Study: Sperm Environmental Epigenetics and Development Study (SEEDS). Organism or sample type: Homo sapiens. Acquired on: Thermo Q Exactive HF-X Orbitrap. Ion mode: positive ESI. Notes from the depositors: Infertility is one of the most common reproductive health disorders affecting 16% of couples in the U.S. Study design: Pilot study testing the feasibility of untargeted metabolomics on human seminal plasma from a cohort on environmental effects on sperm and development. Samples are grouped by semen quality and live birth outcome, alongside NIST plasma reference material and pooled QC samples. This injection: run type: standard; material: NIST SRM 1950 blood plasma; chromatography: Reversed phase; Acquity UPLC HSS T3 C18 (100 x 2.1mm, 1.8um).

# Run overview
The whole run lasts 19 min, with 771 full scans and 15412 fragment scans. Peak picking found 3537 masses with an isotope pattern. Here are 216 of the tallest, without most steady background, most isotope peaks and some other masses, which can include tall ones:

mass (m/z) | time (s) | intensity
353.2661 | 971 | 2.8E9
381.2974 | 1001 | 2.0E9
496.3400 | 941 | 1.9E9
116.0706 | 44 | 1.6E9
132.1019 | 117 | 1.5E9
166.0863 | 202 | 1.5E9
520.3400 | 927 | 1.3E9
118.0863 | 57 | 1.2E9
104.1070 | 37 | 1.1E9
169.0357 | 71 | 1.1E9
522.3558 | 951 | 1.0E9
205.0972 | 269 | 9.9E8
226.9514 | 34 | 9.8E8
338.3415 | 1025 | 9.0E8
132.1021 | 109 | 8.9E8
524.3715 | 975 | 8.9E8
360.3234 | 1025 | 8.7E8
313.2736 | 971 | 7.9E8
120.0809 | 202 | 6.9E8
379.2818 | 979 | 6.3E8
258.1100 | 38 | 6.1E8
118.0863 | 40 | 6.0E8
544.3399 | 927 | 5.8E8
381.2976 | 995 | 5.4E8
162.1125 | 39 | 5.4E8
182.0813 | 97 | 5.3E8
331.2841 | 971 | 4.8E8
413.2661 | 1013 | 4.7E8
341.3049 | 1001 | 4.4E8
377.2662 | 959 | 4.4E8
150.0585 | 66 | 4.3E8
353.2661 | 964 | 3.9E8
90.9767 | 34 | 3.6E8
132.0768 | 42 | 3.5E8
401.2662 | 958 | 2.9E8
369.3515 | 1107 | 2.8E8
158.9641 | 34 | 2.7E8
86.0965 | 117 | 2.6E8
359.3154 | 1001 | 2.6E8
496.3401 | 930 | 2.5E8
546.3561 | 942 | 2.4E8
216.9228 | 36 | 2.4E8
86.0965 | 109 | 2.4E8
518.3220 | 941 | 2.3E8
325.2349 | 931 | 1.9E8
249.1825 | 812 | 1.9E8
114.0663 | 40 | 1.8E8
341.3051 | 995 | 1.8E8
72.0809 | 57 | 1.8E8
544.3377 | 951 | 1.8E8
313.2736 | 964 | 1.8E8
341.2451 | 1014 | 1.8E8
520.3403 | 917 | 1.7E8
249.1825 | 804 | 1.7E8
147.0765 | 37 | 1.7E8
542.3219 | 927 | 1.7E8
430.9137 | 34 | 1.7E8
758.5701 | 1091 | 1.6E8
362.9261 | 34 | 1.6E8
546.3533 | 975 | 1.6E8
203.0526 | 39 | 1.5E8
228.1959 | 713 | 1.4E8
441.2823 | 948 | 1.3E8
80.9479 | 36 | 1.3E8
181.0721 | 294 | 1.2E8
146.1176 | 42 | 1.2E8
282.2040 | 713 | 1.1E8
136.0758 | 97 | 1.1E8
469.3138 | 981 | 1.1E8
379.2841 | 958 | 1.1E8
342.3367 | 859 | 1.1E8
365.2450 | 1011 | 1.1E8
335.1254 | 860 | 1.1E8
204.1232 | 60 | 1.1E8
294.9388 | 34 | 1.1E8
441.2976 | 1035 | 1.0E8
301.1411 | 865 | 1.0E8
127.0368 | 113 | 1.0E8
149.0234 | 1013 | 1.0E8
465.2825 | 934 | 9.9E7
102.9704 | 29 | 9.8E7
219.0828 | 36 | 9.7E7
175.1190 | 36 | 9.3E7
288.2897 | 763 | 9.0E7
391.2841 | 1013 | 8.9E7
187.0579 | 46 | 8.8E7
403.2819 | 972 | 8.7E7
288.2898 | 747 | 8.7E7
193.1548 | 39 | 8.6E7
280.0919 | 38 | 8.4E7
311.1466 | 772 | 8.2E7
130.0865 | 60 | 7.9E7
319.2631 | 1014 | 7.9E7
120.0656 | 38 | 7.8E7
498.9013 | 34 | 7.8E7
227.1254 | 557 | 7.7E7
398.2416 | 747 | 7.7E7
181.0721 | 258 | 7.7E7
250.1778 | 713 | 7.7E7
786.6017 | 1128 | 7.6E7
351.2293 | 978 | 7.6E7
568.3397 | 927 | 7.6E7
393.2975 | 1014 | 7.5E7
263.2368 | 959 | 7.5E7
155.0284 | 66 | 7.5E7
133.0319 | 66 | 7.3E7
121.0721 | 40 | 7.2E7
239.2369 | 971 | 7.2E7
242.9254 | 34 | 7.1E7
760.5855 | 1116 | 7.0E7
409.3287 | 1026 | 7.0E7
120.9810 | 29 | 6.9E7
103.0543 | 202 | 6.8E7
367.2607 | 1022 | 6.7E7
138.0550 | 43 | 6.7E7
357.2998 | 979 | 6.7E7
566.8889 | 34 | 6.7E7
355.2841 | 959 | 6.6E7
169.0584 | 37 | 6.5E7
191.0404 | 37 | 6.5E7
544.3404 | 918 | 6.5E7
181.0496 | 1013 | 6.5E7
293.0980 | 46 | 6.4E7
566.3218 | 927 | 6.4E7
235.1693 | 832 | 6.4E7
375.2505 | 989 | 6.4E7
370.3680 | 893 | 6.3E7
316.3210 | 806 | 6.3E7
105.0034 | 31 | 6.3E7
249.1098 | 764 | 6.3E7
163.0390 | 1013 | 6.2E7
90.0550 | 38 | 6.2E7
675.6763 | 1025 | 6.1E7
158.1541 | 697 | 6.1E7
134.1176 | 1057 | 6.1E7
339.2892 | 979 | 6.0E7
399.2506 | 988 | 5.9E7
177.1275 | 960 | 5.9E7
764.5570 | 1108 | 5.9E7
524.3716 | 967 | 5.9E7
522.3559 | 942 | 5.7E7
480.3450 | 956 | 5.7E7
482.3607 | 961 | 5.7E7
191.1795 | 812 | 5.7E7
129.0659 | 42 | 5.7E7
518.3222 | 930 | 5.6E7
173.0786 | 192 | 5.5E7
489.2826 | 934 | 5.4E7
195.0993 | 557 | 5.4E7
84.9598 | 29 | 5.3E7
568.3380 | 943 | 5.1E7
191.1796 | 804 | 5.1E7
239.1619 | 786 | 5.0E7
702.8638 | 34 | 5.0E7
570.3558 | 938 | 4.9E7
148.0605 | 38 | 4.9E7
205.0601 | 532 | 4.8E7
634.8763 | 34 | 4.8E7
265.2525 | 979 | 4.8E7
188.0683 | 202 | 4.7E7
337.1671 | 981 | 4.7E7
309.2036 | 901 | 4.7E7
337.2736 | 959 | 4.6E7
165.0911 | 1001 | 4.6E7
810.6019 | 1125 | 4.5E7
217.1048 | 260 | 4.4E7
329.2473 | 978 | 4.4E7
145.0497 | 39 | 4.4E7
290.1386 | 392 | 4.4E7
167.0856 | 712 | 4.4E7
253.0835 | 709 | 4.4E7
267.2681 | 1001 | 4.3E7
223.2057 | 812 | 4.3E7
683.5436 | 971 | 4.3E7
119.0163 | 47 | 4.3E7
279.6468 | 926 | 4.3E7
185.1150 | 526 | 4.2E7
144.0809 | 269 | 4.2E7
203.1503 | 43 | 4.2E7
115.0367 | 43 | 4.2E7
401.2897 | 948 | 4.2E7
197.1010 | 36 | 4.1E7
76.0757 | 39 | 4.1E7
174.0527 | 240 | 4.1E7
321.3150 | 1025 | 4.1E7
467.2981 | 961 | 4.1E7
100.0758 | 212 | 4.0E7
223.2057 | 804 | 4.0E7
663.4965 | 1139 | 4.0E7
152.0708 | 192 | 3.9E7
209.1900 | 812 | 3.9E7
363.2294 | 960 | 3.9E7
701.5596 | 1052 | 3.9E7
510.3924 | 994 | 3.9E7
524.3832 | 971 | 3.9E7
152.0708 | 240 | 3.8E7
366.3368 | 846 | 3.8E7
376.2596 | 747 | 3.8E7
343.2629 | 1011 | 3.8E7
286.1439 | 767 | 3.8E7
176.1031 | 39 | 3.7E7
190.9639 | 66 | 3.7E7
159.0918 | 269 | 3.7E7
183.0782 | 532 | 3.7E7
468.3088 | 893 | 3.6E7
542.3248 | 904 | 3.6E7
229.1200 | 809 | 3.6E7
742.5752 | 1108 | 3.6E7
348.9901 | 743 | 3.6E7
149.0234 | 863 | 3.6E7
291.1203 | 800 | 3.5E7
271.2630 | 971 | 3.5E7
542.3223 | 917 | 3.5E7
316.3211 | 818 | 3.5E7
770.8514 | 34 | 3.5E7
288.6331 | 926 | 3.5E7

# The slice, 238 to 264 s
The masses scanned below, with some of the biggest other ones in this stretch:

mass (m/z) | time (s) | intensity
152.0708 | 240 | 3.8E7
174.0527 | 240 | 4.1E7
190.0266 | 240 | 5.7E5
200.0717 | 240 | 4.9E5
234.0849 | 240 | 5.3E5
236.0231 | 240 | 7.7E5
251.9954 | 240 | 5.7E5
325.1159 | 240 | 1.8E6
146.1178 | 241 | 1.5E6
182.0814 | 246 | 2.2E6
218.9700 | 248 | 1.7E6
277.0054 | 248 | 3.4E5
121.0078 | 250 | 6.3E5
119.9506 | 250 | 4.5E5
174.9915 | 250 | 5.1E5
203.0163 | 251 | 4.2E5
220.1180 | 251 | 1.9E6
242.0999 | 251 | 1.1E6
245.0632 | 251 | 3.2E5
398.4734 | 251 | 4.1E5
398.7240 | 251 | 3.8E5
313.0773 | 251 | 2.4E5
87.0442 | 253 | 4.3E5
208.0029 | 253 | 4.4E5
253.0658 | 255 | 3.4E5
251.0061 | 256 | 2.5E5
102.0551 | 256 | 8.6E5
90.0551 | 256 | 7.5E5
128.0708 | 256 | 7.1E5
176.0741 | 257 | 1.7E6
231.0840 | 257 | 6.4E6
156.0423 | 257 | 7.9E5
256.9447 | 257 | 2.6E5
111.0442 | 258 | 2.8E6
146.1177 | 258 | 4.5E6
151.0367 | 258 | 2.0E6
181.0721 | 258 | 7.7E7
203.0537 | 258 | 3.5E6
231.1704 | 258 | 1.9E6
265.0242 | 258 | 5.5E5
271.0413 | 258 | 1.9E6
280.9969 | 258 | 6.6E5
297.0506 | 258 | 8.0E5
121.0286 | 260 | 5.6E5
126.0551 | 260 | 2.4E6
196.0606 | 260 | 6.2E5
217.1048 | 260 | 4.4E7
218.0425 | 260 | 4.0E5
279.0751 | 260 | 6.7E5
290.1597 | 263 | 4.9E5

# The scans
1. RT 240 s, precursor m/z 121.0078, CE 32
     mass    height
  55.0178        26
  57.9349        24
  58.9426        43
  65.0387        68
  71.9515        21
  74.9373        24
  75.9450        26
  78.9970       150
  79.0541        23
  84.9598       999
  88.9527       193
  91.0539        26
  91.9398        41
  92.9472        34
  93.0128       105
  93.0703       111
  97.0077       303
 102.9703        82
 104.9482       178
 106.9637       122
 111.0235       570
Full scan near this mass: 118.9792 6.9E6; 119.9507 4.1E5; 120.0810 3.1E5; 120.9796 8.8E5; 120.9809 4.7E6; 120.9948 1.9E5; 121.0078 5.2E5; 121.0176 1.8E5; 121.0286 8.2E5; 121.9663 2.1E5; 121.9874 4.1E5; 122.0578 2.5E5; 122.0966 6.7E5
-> Likely calcium adduct ion: CaC4H5N2+. The spectrum may be mixed.

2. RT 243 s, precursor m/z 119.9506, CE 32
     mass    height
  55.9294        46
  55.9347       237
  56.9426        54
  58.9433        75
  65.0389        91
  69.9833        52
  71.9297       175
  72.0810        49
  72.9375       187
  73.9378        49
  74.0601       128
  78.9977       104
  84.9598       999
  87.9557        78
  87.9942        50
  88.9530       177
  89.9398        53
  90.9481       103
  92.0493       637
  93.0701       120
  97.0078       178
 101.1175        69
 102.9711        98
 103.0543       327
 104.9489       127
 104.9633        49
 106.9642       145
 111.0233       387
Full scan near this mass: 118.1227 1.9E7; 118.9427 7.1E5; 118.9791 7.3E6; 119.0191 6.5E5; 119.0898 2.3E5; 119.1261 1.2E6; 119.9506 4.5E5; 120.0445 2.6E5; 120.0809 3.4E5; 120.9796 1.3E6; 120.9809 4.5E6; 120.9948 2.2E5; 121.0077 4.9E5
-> Reads as inorganic or metal-containing ion. The spectrum may be mixed.

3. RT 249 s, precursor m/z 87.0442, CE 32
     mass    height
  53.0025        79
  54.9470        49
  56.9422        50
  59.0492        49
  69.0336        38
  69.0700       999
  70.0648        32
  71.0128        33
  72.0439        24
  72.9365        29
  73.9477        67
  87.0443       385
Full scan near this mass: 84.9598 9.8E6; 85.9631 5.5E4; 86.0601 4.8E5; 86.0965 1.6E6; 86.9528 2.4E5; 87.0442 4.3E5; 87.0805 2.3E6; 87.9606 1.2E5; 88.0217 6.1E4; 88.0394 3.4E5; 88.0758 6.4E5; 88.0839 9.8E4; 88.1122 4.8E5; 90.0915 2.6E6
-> Best ion formula, uncertain: C4H7O2+. This spectrum alone may not be enough to confirm it. Much of the strong signal is not assigned to this ion. The spectrum may be mixed.

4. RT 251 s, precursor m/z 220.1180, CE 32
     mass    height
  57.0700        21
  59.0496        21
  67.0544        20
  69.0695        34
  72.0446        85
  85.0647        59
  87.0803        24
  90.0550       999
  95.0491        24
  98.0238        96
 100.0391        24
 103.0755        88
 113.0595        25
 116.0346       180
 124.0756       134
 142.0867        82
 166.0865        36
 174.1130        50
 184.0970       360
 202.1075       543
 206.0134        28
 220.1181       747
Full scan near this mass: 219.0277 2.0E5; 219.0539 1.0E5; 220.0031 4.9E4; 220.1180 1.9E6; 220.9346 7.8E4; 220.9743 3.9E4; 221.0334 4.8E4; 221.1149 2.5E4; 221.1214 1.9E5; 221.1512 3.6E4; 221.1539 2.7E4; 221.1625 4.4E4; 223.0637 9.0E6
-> Level 2: pantothenic acid | C9H17NO5 | [M+H]+ | CC(C)(CO)C(O)C(=O)NCCC(=O)O. Compound class: Organooxygen compounds.
Peak formulas, by exact mass:
57.0700 C4H9+
59.0496 C3H7O+
67.0544 C5H7+
69.0695 C5H9+
72.0446 C3H6NO+
85.0647 C5H9O+
87.0803 C5H11O+
90.0550 C3H8NO2+
95.0491 C6H7O+
98.0238 C4H4NO2+
100.0391 C4H6NO2+
103.0755 C5H11O2+
113.0595 C6H9O2+
116.0346 C4H6NO3+
124.0756 C7H10NO+
142.0867 C7H12NO2+ loss of C2H6O3
166.0865 C9H12NO2+ loss of 3 H2O
174.1130 C8H16NO3+ loss of CH2O2
184.0970 C9H14NO3+ loss of 2 H2O
202.1075 C9H16NO4+ loss of H2O
220.1181 C9H18NO5+ (precursor)

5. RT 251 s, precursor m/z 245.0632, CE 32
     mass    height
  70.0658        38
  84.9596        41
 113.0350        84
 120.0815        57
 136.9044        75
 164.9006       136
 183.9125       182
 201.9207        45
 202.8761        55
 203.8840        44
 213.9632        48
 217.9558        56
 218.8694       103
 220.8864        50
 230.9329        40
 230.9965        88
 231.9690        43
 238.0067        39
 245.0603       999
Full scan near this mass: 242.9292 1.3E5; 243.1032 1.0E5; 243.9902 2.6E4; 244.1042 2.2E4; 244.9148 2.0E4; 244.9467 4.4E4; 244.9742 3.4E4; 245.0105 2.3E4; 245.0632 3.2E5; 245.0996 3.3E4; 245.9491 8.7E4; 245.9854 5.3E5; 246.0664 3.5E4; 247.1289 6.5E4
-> Small ions: 113.0350 C4H5N2O2+.

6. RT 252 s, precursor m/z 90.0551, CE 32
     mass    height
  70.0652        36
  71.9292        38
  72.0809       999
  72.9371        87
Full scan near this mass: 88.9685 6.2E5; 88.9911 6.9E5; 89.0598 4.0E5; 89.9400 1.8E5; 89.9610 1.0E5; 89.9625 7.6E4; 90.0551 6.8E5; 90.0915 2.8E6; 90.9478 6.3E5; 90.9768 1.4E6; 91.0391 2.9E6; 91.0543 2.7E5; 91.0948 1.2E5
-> Best ion formula, uncertain: C3H8NO2+. Much of the strong signal is not assigned to this ion. The spectrum may be mixed.

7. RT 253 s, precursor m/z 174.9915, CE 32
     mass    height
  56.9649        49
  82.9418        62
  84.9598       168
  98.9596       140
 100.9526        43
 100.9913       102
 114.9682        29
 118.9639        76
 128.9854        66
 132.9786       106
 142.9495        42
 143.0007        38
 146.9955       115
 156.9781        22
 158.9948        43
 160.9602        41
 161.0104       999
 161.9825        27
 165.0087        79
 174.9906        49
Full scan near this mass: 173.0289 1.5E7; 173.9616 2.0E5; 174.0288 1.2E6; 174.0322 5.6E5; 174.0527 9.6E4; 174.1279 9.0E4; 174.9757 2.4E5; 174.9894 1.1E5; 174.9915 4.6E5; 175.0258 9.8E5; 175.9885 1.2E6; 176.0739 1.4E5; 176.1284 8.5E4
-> Not annotated. The spectrum may be mixed.

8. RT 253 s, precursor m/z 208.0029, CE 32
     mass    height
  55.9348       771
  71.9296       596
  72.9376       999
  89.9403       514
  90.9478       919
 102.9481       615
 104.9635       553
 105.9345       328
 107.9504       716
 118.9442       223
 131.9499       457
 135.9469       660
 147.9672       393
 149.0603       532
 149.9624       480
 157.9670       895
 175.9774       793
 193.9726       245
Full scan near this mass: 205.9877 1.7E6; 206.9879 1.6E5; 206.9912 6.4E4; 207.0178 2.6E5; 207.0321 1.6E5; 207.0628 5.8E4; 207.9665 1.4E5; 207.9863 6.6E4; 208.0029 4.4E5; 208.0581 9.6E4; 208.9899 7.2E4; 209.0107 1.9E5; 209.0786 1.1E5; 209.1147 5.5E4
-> Reads as inorganic or metal-containing ion.

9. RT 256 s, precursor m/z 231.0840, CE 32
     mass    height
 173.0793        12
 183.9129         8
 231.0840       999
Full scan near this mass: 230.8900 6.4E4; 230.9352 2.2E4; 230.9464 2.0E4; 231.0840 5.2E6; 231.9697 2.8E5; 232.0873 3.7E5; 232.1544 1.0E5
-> The ion is C8H16NaO6+.
Peak formulas, by exact mass:
173.0793 C6H14NaO4+ loss of C2H2O2
231.0840 C8H16NaO6+ (precursor)

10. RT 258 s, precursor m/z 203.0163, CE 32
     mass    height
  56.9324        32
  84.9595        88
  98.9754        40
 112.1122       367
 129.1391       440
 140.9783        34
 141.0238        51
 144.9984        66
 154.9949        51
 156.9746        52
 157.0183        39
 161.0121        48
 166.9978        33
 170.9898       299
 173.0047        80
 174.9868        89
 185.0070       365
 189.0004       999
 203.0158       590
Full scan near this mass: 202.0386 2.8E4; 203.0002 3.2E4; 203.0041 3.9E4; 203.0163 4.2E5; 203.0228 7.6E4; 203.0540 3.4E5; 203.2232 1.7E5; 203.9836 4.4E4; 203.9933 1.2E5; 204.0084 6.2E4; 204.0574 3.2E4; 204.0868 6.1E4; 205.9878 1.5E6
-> The ion is C5H8NaO7+.
Peak formulas, by exact mass:
154.9949 C4H4NaO5+ loss of CH4O2
156.9746 C3H2NaO6+ loss of C2H6O
170.9898 C4H4NaO6+ loss of CH4O
189.0004 C4H6NaO7+ loss of CH2
203.0158 C5H8NaO7+ (precursor)

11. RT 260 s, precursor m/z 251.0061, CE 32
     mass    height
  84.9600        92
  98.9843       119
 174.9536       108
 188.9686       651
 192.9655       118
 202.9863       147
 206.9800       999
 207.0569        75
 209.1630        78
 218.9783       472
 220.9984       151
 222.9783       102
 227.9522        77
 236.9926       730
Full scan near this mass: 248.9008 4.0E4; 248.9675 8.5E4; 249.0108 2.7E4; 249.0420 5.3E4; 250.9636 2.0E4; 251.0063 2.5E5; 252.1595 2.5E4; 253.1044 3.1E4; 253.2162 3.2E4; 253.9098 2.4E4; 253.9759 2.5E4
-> Reads as inorganic or metal-containing ion.

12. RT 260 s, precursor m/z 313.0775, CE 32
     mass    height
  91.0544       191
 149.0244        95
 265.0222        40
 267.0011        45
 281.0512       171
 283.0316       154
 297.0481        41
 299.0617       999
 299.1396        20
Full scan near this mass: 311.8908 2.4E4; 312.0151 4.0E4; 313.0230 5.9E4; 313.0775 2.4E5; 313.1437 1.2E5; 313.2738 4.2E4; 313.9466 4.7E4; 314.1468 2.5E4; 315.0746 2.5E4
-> Precursor loses CH4O to 281.0512. Small ions: 91.0544 C7H7+. Commonly read as 91.0544 (benzyl or tropylium), though other structures fit.

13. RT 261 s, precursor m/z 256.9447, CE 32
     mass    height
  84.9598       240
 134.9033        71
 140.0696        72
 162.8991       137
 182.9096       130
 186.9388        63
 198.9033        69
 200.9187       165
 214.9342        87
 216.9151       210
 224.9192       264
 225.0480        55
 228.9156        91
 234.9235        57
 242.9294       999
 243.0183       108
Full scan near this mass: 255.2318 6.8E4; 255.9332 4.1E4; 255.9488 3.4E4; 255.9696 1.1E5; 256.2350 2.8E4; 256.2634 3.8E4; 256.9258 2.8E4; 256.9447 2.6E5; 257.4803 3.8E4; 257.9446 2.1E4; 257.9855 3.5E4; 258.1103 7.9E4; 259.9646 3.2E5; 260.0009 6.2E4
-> Reads as inorganic or metal-containing ion.

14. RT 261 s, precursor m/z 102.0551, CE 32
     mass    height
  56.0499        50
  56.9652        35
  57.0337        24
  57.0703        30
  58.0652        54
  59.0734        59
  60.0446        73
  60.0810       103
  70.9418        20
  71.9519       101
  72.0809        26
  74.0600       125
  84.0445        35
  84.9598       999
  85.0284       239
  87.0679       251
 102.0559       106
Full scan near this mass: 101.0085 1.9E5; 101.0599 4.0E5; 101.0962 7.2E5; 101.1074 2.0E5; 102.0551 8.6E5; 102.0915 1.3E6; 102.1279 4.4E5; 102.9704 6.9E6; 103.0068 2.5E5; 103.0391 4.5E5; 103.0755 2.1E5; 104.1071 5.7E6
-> C4H8NO2+; most likely C4H7NO2 as [M+H]+. No structure assigned. The spectrum may be mixed.

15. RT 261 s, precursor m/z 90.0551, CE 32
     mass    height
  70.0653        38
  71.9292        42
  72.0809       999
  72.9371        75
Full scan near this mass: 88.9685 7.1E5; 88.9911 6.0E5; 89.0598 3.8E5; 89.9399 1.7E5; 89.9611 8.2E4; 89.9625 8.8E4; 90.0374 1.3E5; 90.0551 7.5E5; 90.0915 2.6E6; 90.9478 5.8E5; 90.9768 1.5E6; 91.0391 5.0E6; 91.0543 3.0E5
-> Best ion formula, uncertain: C3H8NO2+. Much of the strong signal is not assigned to this ion. The spectrum may be mixed.

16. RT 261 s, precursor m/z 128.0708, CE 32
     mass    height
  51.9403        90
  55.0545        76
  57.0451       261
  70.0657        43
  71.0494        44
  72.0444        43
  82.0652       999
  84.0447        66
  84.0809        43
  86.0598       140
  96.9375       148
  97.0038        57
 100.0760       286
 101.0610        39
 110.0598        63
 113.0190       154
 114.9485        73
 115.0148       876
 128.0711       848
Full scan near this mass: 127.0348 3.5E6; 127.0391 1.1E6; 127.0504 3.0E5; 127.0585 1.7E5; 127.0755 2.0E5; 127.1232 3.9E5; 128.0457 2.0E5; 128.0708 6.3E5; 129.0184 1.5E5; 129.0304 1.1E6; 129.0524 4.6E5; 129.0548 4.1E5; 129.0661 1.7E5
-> The ion is C6H10NO2+. The spectrum may be mixed.

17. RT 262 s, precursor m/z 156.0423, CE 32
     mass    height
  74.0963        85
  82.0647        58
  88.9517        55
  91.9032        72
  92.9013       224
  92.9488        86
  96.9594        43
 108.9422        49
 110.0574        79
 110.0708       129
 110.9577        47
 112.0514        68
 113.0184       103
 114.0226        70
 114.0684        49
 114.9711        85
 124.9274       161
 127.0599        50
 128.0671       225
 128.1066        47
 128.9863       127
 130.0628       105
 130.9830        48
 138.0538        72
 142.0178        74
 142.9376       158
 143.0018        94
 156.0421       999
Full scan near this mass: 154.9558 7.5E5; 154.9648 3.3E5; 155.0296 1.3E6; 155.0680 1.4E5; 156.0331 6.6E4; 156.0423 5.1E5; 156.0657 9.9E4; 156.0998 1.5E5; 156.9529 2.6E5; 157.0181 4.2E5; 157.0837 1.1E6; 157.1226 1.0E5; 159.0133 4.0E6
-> Precursor loses CO2 to 112.0514. The spectrum may be mixed.

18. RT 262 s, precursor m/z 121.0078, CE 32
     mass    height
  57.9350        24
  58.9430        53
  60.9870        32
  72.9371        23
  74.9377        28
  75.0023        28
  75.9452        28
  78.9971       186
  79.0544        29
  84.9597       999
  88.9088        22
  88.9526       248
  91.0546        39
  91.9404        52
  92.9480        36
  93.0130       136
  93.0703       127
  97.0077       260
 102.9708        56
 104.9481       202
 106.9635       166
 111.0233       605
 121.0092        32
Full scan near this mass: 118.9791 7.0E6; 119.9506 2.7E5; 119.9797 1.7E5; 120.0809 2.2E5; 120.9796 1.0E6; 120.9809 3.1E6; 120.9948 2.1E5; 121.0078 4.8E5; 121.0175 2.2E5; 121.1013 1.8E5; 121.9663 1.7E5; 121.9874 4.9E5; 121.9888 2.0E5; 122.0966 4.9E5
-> Reads as inorganic or metal-containing ion. This scan alone may not settle the call. The spectrum may be mixed.

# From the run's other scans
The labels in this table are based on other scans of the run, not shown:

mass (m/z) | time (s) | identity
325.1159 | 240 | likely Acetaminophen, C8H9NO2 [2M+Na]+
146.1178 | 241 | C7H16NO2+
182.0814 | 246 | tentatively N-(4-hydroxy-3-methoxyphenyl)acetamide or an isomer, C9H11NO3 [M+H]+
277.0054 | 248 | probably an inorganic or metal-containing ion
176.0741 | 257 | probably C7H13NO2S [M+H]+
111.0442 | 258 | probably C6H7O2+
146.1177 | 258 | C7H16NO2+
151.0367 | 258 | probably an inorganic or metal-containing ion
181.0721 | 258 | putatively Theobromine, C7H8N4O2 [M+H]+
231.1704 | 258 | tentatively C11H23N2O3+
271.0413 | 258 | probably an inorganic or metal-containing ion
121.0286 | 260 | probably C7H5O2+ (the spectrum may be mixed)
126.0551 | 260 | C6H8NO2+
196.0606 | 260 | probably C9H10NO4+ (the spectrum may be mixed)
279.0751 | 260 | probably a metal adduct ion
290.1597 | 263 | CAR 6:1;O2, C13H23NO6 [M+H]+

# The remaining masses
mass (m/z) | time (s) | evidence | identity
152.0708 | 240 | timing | probably [M+H]+ of the molecule that gives 325.1159 (likely Acetaminophen)
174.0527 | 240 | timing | probably [M+Na]+ of the molecule that gives 325.1159 (likely Acetaminophen)
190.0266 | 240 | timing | probably [M+K]+ of the molecule that gives 325.1159 (likely Acetaminophen)
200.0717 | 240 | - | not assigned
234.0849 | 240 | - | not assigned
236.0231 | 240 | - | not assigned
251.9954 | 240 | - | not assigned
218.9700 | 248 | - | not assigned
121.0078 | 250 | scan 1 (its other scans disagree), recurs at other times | probably a calcium adduct ion (perhaps background, or a peak's tail)
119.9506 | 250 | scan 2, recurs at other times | probably an inorganic or metal-containing ion (perhaps background, or a peak's tail)
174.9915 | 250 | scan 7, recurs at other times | not assigned (perhaps background, or a peak's tail)
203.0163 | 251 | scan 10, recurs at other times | C5H8NaO7+ (perhaps background, or a peak's tail)
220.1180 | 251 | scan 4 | putatively pantothenic acid, C9H17NO5 [M+H]+
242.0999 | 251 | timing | probably [M+Na]+ of the molecule that gives 220.1180 (putatively pantothenic acid)
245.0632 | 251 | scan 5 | not assigned
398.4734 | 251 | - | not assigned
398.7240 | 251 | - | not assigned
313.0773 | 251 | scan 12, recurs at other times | not assigned (perhaps background, or a peak's tail)
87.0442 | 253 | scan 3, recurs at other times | tentatively C4H7O2+ (the spectrum may be mixed) (perhaps background, or a peak's tail)
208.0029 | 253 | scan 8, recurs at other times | probably an inorganic or metal-containing ion (perhaps background, or a peak's tail)
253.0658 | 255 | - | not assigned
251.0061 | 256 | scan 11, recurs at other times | probably an inorganic or metal-containing ion (perhaps background, or a peak's tail)
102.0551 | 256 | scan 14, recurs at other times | probably C4H7NO2 [M+H]+ (the spectrum may be mixed) (perhaps background, or a peak's tail)
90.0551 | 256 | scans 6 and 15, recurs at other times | tentatively C3H8NO2+ (the spectrum may be mixed) (perhaps background, or a peak's tail)
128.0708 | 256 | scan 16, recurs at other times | probably C6H10NO2+ (the spectrum may be mixed) (perhaps background, or a peak's tail)
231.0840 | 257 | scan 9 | C8H16NaO6+
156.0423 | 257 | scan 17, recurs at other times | not assigned (perhaps background, or a peak's tail)
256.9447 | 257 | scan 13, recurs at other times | probably an inorganic or metal-containing ion (perhaps background, or a peak's tail)
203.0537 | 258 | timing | probably [M+Na]+ of the molecule that gives 181.0721 (putatively Theobromine)
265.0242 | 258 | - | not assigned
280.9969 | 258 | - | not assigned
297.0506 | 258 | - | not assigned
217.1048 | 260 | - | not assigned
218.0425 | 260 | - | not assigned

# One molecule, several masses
- At 240 s, 4 masses probably come from one molecule, likely Acetaminophen (C8H9NO2): 325.1159 [2M+Na]+, 152.0708 [M+H]+, 174.0527 [M+Na]+ and 190.0266 [M+K]+.
- At 251 s, 2 masses probably come from one molecule, putatively pantothenic acid (C9H17NO5): 220.1180 [M+H]+ and 242.0999 [M+Na]+.
- At 258 s, 2 masses probably come from one molecule, putatively Theobromine (C7H8N4O2): 181.0721 [M+H]+ and 203.0537 [M+Na]+.